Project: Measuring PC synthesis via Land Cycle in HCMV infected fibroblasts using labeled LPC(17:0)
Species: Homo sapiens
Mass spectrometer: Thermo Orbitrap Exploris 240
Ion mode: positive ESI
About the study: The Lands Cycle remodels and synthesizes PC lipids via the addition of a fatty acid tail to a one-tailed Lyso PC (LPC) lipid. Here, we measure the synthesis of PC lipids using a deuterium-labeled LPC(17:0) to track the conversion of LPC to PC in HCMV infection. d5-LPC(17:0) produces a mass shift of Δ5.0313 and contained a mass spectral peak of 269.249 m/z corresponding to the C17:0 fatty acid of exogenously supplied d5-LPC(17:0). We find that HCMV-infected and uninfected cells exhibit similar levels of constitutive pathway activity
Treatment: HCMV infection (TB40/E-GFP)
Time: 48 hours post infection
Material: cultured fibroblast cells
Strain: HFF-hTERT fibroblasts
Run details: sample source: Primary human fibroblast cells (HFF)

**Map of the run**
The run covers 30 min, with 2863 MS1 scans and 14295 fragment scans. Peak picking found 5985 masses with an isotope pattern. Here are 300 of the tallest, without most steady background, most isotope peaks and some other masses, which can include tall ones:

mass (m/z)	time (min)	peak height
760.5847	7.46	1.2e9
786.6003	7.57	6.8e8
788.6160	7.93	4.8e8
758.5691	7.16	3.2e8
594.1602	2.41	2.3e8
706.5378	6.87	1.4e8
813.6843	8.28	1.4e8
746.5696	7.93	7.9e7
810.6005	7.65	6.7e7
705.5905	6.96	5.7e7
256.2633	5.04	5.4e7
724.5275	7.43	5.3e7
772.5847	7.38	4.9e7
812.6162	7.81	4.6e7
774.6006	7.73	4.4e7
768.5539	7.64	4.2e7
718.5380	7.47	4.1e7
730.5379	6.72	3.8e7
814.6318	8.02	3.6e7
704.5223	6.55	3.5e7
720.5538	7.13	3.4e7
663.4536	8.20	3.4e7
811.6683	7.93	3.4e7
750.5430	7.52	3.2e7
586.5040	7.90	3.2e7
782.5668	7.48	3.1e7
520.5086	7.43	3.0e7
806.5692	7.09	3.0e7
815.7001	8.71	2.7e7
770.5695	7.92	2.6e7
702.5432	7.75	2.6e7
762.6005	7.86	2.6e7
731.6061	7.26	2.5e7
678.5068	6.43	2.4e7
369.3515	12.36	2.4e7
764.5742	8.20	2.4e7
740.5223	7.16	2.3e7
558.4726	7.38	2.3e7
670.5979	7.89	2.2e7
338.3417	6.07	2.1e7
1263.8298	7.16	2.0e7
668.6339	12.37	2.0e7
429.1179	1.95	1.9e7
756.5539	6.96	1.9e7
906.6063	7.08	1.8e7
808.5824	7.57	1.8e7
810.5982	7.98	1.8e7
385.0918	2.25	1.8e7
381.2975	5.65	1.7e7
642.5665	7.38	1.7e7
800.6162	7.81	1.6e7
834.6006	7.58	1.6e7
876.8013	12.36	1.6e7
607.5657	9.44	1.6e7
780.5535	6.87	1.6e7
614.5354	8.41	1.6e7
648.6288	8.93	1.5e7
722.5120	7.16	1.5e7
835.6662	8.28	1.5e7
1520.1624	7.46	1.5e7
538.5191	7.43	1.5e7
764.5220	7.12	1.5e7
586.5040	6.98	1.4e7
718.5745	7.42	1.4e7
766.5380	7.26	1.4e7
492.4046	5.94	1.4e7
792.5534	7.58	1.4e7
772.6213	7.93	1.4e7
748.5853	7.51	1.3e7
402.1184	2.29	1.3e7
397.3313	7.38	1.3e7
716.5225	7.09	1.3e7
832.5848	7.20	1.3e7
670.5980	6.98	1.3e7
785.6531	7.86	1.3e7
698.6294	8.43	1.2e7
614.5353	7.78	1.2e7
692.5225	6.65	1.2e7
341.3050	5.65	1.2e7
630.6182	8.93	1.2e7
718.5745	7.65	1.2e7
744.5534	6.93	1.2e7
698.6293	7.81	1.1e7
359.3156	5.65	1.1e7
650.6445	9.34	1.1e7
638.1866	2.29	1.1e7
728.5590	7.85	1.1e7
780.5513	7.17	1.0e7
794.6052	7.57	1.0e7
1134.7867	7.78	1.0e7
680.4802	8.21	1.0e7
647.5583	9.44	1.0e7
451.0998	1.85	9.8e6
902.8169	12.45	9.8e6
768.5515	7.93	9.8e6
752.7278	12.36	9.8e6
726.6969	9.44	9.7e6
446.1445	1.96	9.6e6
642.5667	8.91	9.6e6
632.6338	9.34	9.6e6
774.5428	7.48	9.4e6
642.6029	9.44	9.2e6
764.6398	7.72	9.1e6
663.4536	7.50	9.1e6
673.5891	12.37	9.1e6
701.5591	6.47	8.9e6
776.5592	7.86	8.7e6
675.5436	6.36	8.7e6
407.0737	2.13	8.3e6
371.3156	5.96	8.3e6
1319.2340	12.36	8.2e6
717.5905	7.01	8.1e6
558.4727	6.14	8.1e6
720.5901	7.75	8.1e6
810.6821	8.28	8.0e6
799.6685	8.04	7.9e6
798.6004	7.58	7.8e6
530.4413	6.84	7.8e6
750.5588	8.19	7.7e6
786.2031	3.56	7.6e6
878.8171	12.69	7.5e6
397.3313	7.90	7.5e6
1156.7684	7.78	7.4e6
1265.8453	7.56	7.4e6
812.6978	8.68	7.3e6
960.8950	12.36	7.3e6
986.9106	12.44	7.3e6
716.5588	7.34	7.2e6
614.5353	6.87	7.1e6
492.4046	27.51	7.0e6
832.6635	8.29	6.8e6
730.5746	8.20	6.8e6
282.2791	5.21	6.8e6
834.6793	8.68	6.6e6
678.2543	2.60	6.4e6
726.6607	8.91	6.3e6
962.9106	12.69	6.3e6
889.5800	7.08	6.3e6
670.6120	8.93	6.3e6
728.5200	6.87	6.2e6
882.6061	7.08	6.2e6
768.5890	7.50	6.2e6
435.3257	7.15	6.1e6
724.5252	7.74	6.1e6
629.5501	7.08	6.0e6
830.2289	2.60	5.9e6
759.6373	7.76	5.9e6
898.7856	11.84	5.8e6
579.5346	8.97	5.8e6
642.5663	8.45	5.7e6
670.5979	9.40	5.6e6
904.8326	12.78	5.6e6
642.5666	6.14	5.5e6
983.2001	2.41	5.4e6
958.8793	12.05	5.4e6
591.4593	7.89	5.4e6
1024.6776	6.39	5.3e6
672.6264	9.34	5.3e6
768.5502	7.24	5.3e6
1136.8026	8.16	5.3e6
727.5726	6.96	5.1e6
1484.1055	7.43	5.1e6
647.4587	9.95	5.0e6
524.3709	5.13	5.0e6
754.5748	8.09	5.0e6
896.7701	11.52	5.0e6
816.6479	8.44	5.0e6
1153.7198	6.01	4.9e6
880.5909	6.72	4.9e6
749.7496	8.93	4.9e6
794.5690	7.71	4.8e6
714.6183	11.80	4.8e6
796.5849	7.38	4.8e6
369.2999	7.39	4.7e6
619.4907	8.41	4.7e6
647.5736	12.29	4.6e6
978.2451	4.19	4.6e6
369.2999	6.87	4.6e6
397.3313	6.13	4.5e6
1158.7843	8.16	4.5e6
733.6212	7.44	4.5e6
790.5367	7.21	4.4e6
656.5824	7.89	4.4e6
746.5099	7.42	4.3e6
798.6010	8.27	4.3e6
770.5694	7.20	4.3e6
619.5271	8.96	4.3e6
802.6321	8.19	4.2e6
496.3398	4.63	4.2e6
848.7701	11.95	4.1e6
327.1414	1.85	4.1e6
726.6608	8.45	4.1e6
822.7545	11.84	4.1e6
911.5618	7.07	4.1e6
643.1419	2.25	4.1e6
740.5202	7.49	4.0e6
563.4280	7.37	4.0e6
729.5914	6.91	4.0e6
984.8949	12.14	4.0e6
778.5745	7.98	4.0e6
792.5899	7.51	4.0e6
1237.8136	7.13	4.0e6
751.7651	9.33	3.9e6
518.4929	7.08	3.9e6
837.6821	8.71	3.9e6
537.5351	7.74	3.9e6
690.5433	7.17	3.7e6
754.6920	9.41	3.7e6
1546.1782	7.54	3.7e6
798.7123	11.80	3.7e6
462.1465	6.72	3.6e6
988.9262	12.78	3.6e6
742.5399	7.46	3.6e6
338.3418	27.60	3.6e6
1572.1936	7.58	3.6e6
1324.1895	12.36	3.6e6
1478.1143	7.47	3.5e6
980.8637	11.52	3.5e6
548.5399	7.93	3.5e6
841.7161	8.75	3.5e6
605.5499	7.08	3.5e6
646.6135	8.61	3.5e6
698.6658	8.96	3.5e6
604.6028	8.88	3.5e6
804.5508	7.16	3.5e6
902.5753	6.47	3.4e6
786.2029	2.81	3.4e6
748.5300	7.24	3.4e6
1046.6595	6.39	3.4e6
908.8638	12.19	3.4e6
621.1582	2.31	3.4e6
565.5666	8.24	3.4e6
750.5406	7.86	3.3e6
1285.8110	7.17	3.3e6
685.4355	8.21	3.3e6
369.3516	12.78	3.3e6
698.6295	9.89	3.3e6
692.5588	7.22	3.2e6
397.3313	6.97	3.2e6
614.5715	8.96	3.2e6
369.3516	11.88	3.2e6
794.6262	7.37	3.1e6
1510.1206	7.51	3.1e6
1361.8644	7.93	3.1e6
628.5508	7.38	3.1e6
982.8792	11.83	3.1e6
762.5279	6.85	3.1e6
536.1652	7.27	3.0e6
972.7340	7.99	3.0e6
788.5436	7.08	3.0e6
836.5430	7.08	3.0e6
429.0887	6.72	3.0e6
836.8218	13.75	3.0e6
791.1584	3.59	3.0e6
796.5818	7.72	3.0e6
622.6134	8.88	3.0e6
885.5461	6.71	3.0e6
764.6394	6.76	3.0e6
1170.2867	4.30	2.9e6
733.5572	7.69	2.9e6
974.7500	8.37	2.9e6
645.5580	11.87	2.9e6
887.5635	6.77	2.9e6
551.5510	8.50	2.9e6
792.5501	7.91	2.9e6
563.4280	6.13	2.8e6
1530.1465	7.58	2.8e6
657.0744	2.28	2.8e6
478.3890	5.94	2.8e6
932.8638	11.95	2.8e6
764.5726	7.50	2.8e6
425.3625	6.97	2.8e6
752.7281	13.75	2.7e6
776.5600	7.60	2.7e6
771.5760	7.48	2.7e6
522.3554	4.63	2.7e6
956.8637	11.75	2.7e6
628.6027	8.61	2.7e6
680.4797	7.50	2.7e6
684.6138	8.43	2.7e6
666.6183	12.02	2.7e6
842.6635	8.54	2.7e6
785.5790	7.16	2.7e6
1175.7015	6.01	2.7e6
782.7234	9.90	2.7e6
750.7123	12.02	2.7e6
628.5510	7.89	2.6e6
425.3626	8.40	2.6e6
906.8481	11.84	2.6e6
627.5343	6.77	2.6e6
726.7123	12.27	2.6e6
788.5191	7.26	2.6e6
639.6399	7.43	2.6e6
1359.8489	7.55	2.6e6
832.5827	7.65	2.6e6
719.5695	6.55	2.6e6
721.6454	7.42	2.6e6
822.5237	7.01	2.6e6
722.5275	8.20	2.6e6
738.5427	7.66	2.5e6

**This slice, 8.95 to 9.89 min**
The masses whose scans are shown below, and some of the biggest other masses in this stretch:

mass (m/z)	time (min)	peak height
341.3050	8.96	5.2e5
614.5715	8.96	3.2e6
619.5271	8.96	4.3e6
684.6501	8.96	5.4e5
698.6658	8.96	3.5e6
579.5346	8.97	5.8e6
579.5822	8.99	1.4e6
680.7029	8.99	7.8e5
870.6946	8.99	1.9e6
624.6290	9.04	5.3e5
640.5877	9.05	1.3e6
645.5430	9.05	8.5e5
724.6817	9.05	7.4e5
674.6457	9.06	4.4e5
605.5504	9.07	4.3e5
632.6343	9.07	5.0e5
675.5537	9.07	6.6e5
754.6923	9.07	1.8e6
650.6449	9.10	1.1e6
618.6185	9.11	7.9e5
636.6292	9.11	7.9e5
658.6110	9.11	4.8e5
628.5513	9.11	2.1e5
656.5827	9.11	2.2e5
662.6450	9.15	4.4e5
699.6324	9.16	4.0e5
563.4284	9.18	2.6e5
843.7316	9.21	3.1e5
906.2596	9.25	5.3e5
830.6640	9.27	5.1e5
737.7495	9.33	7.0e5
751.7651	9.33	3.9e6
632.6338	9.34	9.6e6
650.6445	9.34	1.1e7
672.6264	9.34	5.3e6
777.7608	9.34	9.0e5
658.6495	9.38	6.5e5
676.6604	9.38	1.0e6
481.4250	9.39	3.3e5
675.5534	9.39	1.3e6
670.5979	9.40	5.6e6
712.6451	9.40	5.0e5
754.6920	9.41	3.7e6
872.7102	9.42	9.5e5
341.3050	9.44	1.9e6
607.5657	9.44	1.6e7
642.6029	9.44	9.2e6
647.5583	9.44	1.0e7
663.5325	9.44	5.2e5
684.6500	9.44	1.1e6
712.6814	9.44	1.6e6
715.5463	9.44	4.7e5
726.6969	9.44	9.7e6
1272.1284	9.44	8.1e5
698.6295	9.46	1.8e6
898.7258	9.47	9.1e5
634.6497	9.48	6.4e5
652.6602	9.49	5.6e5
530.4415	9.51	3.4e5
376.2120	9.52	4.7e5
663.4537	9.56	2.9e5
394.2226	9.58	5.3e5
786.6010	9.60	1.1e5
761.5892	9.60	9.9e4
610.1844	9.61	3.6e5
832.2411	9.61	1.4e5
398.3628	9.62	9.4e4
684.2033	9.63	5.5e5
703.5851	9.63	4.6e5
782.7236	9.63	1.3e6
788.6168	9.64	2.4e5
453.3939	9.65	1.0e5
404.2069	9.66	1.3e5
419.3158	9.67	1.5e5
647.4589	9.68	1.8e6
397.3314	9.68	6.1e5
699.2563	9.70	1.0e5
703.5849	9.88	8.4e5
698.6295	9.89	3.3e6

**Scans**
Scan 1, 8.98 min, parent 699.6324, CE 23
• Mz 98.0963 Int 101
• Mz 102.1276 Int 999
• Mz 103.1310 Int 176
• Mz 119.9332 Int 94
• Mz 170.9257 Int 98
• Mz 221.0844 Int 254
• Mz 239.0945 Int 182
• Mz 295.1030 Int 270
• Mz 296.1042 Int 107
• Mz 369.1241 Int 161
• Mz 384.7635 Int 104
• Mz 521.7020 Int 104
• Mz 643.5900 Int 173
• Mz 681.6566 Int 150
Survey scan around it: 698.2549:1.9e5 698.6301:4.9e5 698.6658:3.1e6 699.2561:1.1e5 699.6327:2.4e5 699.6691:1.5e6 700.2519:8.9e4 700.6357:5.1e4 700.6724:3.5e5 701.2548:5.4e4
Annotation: Best ion formula, uncertain: C42H84NO6+. The selected precursor is its M+1 isotope peak. The spectrum may be mixed.

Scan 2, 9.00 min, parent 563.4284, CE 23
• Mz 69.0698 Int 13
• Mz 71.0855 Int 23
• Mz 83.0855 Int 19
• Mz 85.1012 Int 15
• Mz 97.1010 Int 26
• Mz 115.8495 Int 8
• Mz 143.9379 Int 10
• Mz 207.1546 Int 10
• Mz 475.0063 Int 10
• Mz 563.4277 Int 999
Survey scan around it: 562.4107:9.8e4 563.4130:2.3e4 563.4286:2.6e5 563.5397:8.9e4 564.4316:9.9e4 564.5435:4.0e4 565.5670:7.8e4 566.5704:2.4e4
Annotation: Best ion formula, uncertain: C32H60NaO6+.
Assigned peaks: 69.0698: C5H9+ | 71.0855: C5H11+ | 83.0855: C6H11+ | 85.1012: C6H13+ | 97.1010: C7H13+ | 563.4277: C32H60NaO6+ precursor

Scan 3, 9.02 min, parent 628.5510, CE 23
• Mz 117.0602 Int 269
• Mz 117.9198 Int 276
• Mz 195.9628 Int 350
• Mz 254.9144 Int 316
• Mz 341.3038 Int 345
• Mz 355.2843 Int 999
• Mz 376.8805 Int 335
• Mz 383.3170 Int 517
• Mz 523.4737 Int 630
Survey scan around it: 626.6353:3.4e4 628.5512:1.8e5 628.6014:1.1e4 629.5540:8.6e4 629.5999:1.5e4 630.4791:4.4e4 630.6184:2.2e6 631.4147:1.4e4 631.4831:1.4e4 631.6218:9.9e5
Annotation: The ion is C37H74NO6+.

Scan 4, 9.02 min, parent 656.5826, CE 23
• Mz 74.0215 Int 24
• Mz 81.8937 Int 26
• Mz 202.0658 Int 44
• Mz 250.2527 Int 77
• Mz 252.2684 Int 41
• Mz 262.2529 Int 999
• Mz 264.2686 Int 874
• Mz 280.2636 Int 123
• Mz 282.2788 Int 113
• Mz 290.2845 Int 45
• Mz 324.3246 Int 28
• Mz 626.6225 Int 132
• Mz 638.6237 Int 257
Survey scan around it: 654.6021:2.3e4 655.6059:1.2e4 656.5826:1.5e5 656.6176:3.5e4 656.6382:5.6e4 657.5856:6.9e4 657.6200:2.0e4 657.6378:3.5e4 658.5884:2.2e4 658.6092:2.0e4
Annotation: The ion is C39H78NO6+. Estimated probability 0.98. Class: Glycerolipids. A better scan would help confirm this.
Assigned peaks: 250.2527: C17H32N+ | 252.2684: C17H34N+ | 262.2529: C18H32N+ | 264.2686: C18H34N+ | 280.2636: C18H34NO+ | 282.2788: C18H36NO+ | 290.2845: C20H36N+

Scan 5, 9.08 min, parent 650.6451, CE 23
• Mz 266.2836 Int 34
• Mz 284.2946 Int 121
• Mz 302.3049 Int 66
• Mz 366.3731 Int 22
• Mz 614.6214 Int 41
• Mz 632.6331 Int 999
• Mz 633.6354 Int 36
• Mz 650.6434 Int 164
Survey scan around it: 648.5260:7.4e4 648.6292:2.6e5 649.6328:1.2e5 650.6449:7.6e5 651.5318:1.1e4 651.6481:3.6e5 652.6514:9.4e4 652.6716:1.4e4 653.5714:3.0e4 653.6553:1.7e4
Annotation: A weak lead: Cer 42:1;O2, C42H83NO3, [M+H]+. Estimated probability 0.66.
Assigned peaks: 284.2946: C18H38NO+ | 302.3049: C18H40NO2+ | 614.6214: C42H80NO+ loss of 2 H2O | 632.6331: C42H82NO2+ loss of H2O | 650.6434: C42H84NO3+ precursor

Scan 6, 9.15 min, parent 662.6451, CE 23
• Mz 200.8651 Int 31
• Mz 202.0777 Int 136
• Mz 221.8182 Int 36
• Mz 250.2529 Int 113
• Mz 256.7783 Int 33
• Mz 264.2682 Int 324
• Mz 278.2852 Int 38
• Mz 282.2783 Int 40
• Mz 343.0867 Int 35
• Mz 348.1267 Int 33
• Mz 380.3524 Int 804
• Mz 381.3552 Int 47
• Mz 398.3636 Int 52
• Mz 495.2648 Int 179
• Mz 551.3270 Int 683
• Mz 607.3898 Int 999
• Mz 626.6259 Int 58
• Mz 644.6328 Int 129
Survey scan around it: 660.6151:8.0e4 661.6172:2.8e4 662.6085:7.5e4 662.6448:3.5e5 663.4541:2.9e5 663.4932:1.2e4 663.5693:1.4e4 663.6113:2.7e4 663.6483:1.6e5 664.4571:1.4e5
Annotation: [M+H]+ of Cer 43:2;O2, C43H83NO3 (rule-based lipid annotation).
Assigned peaks: 250.2529: C17H32N+ | 264.2682: C18H34N+ | 282.2783: C18H36NO+ | 380.3524: C24H46NO2+ | 398.3636: C24H48NO3+ | 644.6328: C43H82NO2+ loss of H2O

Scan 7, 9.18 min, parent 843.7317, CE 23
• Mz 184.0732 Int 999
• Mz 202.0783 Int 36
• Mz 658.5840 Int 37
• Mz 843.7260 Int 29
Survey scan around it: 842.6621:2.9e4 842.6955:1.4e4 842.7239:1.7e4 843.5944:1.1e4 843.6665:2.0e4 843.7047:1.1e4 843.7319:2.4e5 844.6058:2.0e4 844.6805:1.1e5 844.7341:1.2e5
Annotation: [M+H]+ of SM 44:1;O2, C49H99N2O6P. Estimated probability 0.91.
Assigned peaks: 184.0732: C5H15NO4P+ | 843.7260: C49H100N2O6P+ precursor

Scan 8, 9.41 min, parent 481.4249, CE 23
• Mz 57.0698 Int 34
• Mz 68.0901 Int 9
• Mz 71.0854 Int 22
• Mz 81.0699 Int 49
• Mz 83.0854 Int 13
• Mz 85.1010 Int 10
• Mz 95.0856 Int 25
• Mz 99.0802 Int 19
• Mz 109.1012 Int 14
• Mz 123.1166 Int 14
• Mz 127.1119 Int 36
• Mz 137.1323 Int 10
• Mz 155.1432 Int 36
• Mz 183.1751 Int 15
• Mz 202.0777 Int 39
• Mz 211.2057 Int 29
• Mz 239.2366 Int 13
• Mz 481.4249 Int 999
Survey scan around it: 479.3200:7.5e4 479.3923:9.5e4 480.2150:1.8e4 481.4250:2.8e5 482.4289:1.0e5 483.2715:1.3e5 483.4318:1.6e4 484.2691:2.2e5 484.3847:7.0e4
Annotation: Best ion formula, uncertain: C30H57O4+.
Assigned peaks: 57.0698: C4H9+ | 71.0854: C5H11+ | 81.0699: C6H9+ | 83.0854: C6H11+ | 85.1010: C6H13+ | 95.0856: C7H11+ | 99.0802: C6H11O+ | 109.1012: C8H13+ | 123.1166: C9H15+ | 127.1119: C8H15O+ | 137.1323: C10H17+ | 155.1432: C10H19O+ | 183.1751: C12H23O+ | 211.2057: C14H27O+ | 239.2366: C16H31O+ | 481.4249: C30H57O4+ precursor

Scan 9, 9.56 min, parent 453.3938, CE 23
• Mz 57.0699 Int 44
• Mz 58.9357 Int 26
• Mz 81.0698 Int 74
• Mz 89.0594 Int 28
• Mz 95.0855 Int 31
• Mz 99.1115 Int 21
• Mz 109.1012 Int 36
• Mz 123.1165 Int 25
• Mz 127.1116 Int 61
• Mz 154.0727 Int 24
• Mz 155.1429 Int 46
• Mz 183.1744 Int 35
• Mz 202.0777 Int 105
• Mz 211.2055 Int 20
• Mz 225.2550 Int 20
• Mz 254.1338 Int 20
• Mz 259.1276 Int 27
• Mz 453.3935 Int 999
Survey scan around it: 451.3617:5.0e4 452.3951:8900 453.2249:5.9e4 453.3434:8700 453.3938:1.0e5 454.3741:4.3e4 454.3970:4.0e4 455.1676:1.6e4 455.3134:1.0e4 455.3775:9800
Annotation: Best ion formula, uncertain: C28H53O4+. Estimated probability 0.68.
Assigned peaks: 57.0699: C4H9+ | 81.0698: C6H9+ | 95.0855: C7H11+ | 109.1012: C8H13+ | 123.1165: C9H15+ | 127.1116: C8H15O+ | 155.1429: C10H19O+ | 183.1744: C12H23O+ | 211.2055: C14H27O+ | 453.3935: C28H53O4+ precursor

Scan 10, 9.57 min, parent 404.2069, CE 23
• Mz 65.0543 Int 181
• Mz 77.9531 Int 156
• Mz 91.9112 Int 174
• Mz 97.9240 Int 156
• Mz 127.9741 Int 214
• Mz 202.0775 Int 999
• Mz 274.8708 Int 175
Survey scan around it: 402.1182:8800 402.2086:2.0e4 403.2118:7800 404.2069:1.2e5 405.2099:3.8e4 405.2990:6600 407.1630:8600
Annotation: Best ion formula, uncertain: C22H30NO6+. Estimated probability 0.66.
Assigned peaks: 127.9741: C4O5+• | 202.0775: C16H10+•

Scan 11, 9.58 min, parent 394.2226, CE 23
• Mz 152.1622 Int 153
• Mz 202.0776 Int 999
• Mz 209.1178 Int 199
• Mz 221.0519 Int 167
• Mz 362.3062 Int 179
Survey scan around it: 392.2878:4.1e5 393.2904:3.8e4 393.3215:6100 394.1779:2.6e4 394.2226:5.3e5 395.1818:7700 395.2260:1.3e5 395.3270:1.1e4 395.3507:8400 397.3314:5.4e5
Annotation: Best ion formula, uncertain: C21H32NO6+. This ion alone may not settle the call. Estimated probability 0.74.
Assigned peaks: 202.0776: C16H10+• | 209.1178: C12H17O3+ loss of C9H15NO3

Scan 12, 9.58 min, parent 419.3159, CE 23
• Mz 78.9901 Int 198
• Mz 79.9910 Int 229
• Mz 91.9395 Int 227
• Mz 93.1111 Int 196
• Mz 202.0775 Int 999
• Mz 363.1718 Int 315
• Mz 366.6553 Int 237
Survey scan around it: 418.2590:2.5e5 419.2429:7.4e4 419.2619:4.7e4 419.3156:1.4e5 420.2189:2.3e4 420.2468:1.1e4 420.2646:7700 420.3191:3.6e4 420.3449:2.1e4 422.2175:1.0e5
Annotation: Best ion formula, uncertain: C26H43O4+. A better scan would help confirm this.

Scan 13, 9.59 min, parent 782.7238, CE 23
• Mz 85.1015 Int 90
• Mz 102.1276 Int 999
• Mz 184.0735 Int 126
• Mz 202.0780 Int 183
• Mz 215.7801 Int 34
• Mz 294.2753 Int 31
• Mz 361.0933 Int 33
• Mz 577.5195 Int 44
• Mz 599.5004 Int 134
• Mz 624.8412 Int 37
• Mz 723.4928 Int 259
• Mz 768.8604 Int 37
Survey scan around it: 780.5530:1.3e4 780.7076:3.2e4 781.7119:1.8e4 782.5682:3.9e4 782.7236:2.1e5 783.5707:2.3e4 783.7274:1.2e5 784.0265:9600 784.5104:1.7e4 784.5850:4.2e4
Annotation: The ion is C48H96NO6+. Estimated probability 0.95.
Assigned peaks: 85.1015: C6H13+

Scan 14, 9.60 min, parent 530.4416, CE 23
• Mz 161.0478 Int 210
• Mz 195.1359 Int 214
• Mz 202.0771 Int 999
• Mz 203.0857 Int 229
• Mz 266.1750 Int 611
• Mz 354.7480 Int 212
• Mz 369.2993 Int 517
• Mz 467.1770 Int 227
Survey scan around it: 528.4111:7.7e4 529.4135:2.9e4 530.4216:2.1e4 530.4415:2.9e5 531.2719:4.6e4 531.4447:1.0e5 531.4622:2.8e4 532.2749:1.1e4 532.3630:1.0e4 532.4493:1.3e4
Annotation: Best ion formula, uncertain: C30H60NO6+.

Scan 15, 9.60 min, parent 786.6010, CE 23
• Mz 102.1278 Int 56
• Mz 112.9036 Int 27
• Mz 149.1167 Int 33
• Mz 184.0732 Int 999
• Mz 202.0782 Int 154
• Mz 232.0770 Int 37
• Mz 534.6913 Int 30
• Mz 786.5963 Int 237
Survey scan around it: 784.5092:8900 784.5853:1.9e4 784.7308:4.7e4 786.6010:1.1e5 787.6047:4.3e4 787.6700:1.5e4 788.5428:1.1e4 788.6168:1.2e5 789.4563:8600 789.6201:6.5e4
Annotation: [M+H]+ of PC 36:2, C44H84NO8P (rule-based lipid annotation). Sum composition; the individual chains are not resolved.
Assigned peaks: 102.1278: C6H16N+ | 184.0732: C5H15NO4P+ | 786.5963: C44H85NO8P+ precursor

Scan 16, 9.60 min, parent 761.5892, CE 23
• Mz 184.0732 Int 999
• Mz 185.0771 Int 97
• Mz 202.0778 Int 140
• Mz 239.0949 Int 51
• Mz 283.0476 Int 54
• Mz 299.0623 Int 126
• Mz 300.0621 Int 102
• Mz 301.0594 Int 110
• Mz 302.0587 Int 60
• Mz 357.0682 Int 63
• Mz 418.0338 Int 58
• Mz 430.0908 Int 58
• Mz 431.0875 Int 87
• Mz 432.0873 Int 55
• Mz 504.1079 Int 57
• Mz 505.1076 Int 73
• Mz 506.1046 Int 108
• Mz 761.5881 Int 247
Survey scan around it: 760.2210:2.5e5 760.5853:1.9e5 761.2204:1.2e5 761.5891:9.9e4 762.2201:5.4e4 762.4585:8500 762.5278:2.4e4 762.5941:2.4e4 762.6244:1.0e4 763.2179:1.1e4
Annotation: [M+H]+ of PC 34:1, C42H82NO8P. The selected precursor is its M+1 isotope peak. Estimated probability 0.90. The spectrum may be mixed.

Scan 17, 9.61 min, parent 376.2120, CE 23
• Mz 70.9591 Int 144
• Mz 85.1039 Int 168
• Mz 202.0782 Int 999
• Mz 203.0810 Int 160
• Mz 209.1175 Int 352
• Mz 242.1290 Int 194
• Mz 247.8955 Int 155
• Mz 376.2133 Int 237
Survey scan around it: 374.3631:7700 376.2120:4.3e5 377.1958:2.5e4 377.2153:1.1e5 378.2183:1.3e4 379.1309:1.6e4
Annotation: Best ion formula, uncertain: C21H30NO5+. A better scan would help confirm this. Estimated probability 0.80.
Assigned peaks: 202.0782: C16H10+• | 209.1175: C12H17O3+ loss of C9H13NO2 | 376.2133: C21H30NO5+ precursor

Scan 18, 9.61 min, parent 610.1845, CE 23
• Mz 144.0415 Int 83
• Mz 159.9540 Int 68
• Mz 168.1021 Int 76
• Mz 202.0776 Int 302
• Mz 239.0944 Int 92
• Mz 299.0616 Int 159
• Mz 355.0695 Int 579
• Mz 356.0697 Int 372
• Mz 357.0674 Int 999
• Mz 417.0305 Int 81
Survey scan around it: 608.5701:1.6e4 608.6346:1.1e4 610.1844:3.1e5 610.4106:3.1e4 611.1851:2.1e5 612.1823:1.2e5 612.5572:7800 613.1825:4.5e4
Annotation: Likely siloxane background ion. A better scan would help confirm this. Estimated probability 0.93.

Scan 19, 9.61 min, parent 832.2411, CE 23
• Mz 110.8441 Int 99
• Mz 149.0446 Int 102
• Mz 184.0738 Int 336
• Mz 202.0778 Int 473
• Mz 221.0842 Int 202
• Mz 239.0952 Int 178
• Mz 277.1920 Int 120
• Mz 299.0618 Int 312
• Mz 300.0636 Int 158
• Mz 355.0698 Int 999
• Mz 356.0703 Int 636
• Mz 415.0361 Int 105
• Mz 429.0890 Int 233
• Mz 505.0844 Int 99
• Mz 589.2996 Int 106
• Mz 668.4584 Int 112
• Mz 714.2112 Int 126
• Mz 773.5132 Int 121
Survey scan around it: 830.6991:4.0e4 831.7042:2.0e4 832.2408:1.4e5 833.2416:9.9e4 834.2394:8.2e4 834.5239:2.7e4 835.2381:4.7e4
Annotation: Likely siloxane background ion. A better scan would help confirm this. Estimated probability 0.93.

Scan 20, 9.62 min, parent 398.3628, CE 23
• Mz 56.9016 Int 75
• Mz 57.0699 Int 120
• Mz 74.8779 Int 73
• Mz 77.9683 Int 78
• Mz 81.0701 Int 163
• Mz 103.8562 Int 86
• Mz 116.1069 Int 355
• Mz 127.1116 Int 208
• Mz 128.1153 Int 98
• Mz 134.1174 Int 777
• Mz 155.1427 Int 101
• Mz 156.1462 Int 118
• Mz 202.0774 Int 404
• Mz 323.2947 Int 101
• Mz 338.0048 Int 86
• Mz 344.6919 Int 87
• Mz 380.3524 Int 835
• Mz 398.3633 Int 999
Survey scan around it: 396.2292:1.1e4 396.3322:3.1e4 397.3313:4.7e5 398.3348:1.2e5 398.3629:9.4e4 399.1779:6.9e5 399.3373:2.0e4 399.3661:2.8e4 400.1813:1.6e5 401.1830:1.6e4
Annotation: A weak lead: FA 18:1 amide of diisopropanolamine, C24H47NO3, [M+H]+. Estimated probability 0.57. The spectrum may be mixed.
Assigned peaks: 57.0699: C4H9+ | 81.0701: C6H9+ | 116.1069: C6H14NO+ | 127.1116: C8H15O+ | 134.1174: C6H16NO2+ | 155.1427: C10H19O+ | 323.2947: C21H39O2+ loss of C3H9NO | 380.3524: C24H46NO2+ loss of H2O | 398.3633: C24H48NO3+ precursor

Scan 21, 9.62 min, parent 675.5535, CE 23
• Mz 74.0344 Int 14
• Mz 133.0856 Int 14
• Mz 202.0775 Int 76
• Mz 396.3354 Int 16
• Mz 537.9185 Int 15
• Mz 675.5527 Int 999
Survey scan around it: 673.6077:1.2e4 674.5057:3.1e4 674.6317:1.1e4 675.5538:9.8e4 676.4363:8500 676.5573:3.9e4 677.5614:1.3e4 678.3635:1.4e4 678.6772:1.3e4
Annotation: The ion is C40H76NaO6+. This ion alone may not settle the call.

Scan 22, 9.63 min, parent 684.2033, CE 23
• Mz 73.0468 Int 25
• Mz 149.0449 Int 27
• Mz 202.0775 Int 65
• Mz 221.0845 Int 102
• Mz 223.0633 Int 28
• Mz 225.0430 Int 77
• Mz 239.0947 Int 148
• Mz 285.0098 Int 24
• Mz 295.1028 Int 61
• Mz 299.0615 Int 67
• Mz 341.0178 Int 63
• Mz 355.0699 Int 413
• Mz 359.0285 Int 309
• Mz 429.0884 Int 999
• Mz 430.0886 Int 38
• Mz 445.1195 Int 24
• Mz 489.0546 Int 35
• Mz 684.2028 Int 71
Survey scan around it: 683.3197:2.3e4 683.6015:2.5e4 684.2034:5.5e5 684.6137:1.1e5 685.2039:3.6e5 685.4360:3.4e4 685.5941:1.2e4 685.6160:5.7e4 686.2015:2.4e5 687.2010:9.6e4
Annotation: Likely siloxane background ion. Estimated probability 0.95.

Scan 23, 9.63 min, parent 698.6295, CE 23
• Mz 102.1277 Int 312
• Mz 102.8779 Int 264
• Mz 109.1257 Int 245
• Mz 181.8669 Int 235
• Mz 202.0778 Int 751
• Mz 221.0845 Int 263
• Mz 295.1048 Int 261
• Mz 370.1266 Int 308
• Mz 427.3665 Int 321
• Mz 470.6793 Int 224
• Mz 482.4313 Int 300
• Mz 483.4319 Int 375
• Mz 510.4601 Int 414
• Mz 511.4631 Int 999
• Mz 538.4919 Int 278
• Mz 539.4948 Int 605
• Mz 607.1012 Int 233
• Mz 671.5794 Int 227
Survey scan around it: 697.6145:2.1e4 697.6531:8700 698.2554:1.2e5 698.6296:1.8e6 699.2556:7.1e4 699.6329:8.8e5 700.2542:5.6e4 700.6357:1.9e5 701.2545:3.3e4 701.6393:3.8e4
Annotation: The ion is C42H84NO6+. A better scan would help confirm this.

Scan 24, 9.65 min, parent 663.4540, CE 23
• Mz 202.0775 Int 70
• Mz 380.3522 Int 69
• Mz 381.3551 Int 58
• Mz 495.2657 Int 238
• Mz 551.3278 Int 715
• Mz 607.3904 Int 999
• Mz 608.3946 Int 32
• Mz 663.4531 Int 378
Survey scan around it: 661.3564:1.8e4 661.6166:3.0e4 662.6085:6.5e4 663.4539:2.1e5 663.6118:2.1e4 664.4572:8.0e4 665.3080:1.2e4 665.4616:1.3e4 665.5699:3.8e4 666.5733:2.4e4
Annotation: Likely Tris(2,4-di-tert-butylphenyl)phosphate, CC(C)(C)c1ccc(OP(=O)(Oc2ccc(C(C)(C)C)cc2C(C)(C)C)Oc2ccc(C(C)(C)C)cc2C(C)(C)C)c(C(C)(C)C)c1 (C42H63O4P, [M+H]+). Estimated probability 0.78. Class: Organic phosphoric acids and derivatives.
Structure candidates for C42H63O4P [M+H]+, most likely first: Tris(2,4-di-tert-butylphenyl)phosphate, CC(C)(C)c1ccc(OP(=O)(Oc2ccc(C(C)(C)C)cc2C(C)(C)C)Oc2ccc(C(C)(C)C)cc2C(C)(C)C)c(C(C)(C)C)c1, p=78% | other, p=22%
Assigned peaks: 495.2657: C30H40O4P+ loss of C12H24 | 551.3278: C34H48O4P+ loss of C8H16 | 607.3904: C38H56O4P+ loss of C4H8 | 663.4531: C42H64O4P+ precursor

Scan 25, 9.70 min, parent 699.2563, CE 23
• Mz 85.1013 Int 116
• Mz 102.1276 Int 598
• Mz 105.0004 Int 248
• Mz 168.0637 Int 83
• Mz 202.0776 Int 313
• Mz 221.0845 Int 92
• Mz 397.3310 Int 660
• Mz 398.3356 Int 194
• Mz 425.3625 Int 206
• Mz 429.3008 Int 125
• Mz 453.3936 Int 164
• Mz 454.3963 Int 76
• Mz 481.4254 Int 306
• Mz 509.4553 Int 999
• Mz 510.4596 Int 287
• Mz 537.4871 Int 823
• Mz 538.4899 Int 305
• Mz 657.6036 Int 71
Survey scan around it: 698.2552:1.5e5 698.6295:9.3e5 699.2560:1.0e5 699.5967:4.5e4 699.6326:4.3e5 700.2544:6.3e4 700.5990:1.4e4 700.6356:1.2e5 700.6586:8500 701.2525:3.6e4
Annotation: No annotation. The spectrum may be mixed.

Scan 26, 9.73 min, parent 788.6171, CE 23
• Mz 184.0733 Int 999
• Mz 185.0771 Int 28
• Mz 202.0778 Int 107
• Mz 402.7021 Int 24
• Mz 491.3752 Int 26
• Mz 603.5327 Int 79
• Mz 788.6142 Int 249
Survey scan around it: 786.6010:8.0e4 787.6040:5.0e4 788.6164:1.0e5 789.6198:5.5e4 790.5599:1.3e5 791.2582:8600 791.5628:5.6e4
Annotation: [M+H]+ of PC 36:1, C44H86NO8P (rule-based lipid annotation). Sum composition; the individual chains are not resolved.
Assigned peaks: 184.0733: C5H15NO4P+ | 603.5327: C39H71O4+ | 788.6142: C44H87NO8P+ precursor

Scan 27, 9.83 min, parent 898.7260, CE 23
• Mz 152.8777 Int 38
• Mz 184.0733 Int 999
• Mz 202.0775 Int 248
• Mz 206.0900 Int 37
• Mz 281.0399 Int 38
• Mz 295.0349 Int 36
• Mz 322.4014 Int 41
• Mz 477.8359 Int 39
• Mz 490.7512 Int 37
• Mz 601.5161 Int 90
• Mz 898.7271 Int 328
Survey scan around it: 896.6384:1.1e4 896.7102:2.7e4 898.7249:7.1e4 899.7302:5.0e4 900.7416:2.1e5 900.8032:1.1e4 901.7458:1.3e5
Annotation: Fragments are those of a phosphatidylcholine. Mass fits PC 44:2, C52H100NO8P, as [M+H]+.
Assigned peaks: 184.0733: C5H15NO4P+ | 898.7271: C52H101NO8P+ precursor

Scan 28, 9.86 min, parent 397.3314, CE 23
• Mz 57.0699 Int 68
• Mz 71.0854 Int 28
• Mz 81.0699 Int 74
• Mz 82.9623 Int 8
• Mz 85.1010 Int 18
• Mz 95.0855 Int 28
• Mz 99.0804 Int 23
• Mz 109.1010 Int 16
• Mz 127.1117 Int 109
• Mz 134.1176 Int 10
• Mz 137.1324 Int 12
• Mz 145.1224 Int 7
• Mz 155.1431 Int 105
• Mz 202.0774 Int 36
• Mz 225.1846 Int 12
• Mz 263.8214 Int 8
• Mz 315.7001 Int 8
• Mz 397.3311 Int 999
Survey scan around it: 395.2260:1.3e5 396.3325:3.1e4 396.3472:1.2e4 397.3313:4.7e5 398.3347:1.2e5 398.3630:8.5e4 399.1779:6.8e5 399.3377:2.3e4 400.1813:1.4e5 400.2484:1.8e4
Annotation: The ion is C24H45O4+. Estimated probability 0.99. Class: Fatty Acyls. Possibly formed in the source.
Assigned peaks: 57.0699: C4H9+ | 71.0854: C5H11+ | 81.0699: C6H9+ | 85.1010: C6H13+ | 95.0855: C7H11+ | 99.0804: C6H11O+ | 109.1010: C8H13+ | 127.1117: C8H15O+ | 137.1324: C10H17+ | 145.1224: C8H17O2+ | 155.1431: C10H19O+ | 225.1846: C14H25O2+ loss of C10H20O2 | 397.3311: C24H45O4+ precursor

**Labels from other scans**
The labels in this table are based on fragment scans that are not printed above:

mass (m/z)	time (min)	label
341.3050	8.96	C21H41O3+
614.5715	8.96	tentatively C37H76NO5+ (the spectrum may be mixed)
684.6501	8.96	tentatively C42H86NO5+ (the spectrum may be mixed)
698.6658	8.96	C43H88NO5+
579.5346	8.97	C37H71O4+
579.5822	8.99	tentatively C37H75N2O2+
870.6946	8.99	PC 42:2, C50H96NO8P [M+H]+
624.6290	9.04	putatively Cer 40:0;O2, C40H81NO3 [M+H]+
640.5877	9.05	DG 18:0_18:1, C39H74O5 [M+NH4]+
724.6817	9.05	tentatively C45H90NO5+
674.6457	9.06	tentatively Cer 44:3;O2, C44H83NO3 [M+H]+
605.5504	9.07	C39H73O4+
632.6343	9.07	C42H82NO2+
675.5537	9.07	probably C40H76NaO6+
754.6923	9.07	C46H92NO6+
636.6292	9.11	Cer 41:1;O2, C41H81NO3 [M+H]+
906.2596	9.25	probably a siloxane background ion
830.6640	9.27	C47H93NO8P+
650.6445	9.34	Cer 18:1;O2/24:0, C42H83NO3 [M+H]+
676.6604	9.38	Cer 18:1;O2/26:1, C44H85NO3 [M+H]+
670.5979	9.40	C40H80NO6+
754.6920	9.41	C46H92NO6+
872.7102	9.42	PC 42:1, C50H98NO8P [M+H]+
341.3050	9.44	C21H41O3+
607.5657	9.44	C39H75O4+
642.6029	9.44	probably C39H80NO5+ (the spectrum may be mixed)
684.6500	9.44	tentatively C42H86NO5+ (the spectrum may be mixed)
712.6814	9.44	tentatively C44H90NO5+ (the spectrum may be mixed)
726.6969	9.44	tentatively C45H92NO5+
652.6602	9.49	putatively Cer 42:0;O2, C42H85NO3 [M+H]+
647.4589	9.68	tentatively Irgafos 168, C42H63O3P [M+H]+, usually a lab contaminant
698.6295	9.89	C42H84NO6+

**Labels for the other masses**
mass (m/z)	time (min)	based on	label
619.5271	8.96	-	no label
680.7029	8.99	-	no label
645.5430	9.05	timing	probably [M+Na]+ of the molecule that gives 640.5877 (DG 18:0_18:1)
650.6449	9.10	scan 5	tentatively Cer 42:1;O2, C42H83NO3 [M+H]+
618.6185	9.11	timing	probably [M+H-H2O]+ of the molecule that gives 636.6292 (Cer 41:1;O2)
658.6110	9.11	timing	probably [M+Na]+ of the molecule that gives 636.6292 (Cer 41:1;O2)
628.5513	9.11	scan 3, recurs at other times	probably C37H74NO6+ (perhaps background, or a peak's tail)
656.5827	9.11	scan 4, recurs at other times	probably C39H78NO6+ (perhaps background, or a peak's tail)
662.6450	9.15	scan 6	Cer 43:2;O2, C43H83NO3 [M+H]+
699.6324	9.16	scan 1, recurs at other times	perhaps an isotope peak of C42H84NO6+ (perhaps background, or a peak's tail)
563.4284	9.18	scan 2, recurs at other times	tentatively C32H60NaO6+ (perhaps background, or a peak's tail)
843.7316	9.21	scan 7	SM 44:1;O2, C49H99N2O6P [M+H]+
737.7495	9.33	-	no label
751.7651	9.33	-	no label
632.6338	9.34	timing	probably [M+H-H2O]+ of the molecule that gives 650.6445 (Cer 18:1;O2/24:0)
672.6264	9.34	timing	probably [M+Na]+ of the molecule that gives 650.6445 (Cer 18:1;O2/24:0)
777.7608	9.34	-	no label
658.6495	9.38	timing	probably [M+H-H2O]+ of the molecule that gives 676.6604 (Cer 18:1;O2/26:1)
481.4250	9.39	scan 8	tentatively C30H57O4+
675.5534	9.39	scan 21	probably C40H76NaO6+
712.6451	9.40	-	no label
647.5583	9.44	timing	probably [M+Na]+ of the molecule that gives 642.6029 (C39H76O5)
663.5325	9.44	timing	probably [M+K]+ of the molecule that gives 642.6029 (C39H76O5)
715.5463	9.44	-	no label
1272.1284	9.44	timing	probably [2M+Na]+ of the molecule that gives 642.6029 (C39H76O5)
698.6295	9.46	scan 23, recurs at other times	probably C42H84NO6+ (perhaps background, or a peak's tail)
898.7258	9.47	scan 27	PC 44:2, C52H100NO8P [M+H]+
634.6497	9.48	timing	probably [M+H-H2O]+ of the molecule that gives 652.6602 (putatively Cer 42:0;O2)
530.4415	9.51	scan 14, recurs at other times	tentatively C30H60NO6+ (perhaps background, or a peak's tail)
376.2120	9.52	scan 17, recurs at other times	tentatively C21H30NO5+ (perhaps background, or a peak's tail)
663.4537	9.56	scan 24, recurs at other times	likely Tris(2,4-di-tert-butylphenyl)phosphate, C42H63O4P [M+H]+, usually a lab contaminant (perhaps background, or a peak's tail)
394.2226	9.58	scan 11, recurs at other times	tentatively C21H32NO6+ (perhaps background, or a peak's tail)
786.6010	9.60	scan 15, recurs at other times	PC 36:2, C44H84NO8P [M+H]+ (perhaps background, or a peak's tail)
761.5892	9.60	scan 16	perhaps an isotope peak of C42H83NO8P+
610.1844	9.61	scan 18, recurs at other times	probably a siloxane background ion (perhaps background, or a peak's tail)
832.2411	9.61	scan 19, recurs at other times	probably a siloxane background ion (perhaps background, or a peak's tail)
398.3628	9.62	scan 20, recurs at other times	tentatively FA 18:1 amide of diisopropanolamine, C24H47NO3 [M+H]+ (the spectrum may be mixed), usually a lab contaminant (perhaps background, or a peak's tail)
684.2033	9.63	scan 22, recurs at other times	probably a siloxane background ion (perhaps background, or a peak's tail)
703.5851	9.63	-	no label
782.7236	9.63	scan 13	C48H96NO6+
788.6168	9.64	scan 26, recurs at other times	PC 36:1, C44H86NO8P [M+H]+ (perhaps background, or a peak's tail)
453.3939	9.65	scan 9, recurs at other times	tentatively C28H53O4+ (perhaps background, or a peak's tail)
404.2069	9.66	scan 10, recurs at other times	tentatively C22H30NO6+ (perhaps background, or a peak's tail)
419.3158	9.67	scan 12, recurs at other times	tentatively C26H43O4+ (perhaps background, or a peak's tail)
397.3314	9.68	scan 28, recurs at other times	C24H45O4+ (perhaps background, or a peak's tail)
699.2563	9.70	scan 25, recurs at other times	no label (perhaps background, or a peak's tail)
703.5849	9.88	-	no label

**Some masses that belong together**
- At 9.05 min, 2 masses probably come from one molecule, DG 18:0_18:1 (C39H74O5): 640.5877 [M+NH4]+ and 645.5430 [M+Na]+.
- At 9.11 min, 3 masses probably come from one molecule, Cer 41:1;O2 (C41H81NO3): 636.6292 [M+H]+, 658.6110 [M+Na]+ and 618.6185 [M+H-H2O]+.
- At 9.34 min, 3 masses probably come from one molecule, Cer 18:1;O2/24:0 (C42H83NO3): 650.6445 [M+H]+, 672.6264 [M+Na]+ and 632.6338 [M+H-H2O]+.
- At 9.38 min, 2 masses probably come from one molecule, Cer 18:1;O2/26:1 (C44H85NO3): 676.6604 [M+H]+ and 658.6495 [M+H-H2O]+.
- At 9.44 min, 4 masses probably come from one molecule, C39H76O5: 642.6029 [M+NH4]+, 647.5583 [M+Na]+, 663.5325 [M+K]+ and 1272.1284 [2M+Na]+.
- At 9.49 min, 2 masses probably come from one molecule, putatively Cer 42:0;O2 (C42H85NO3): 652.6602 [M+H]+ and 634.6497 [M+H-H2O]+.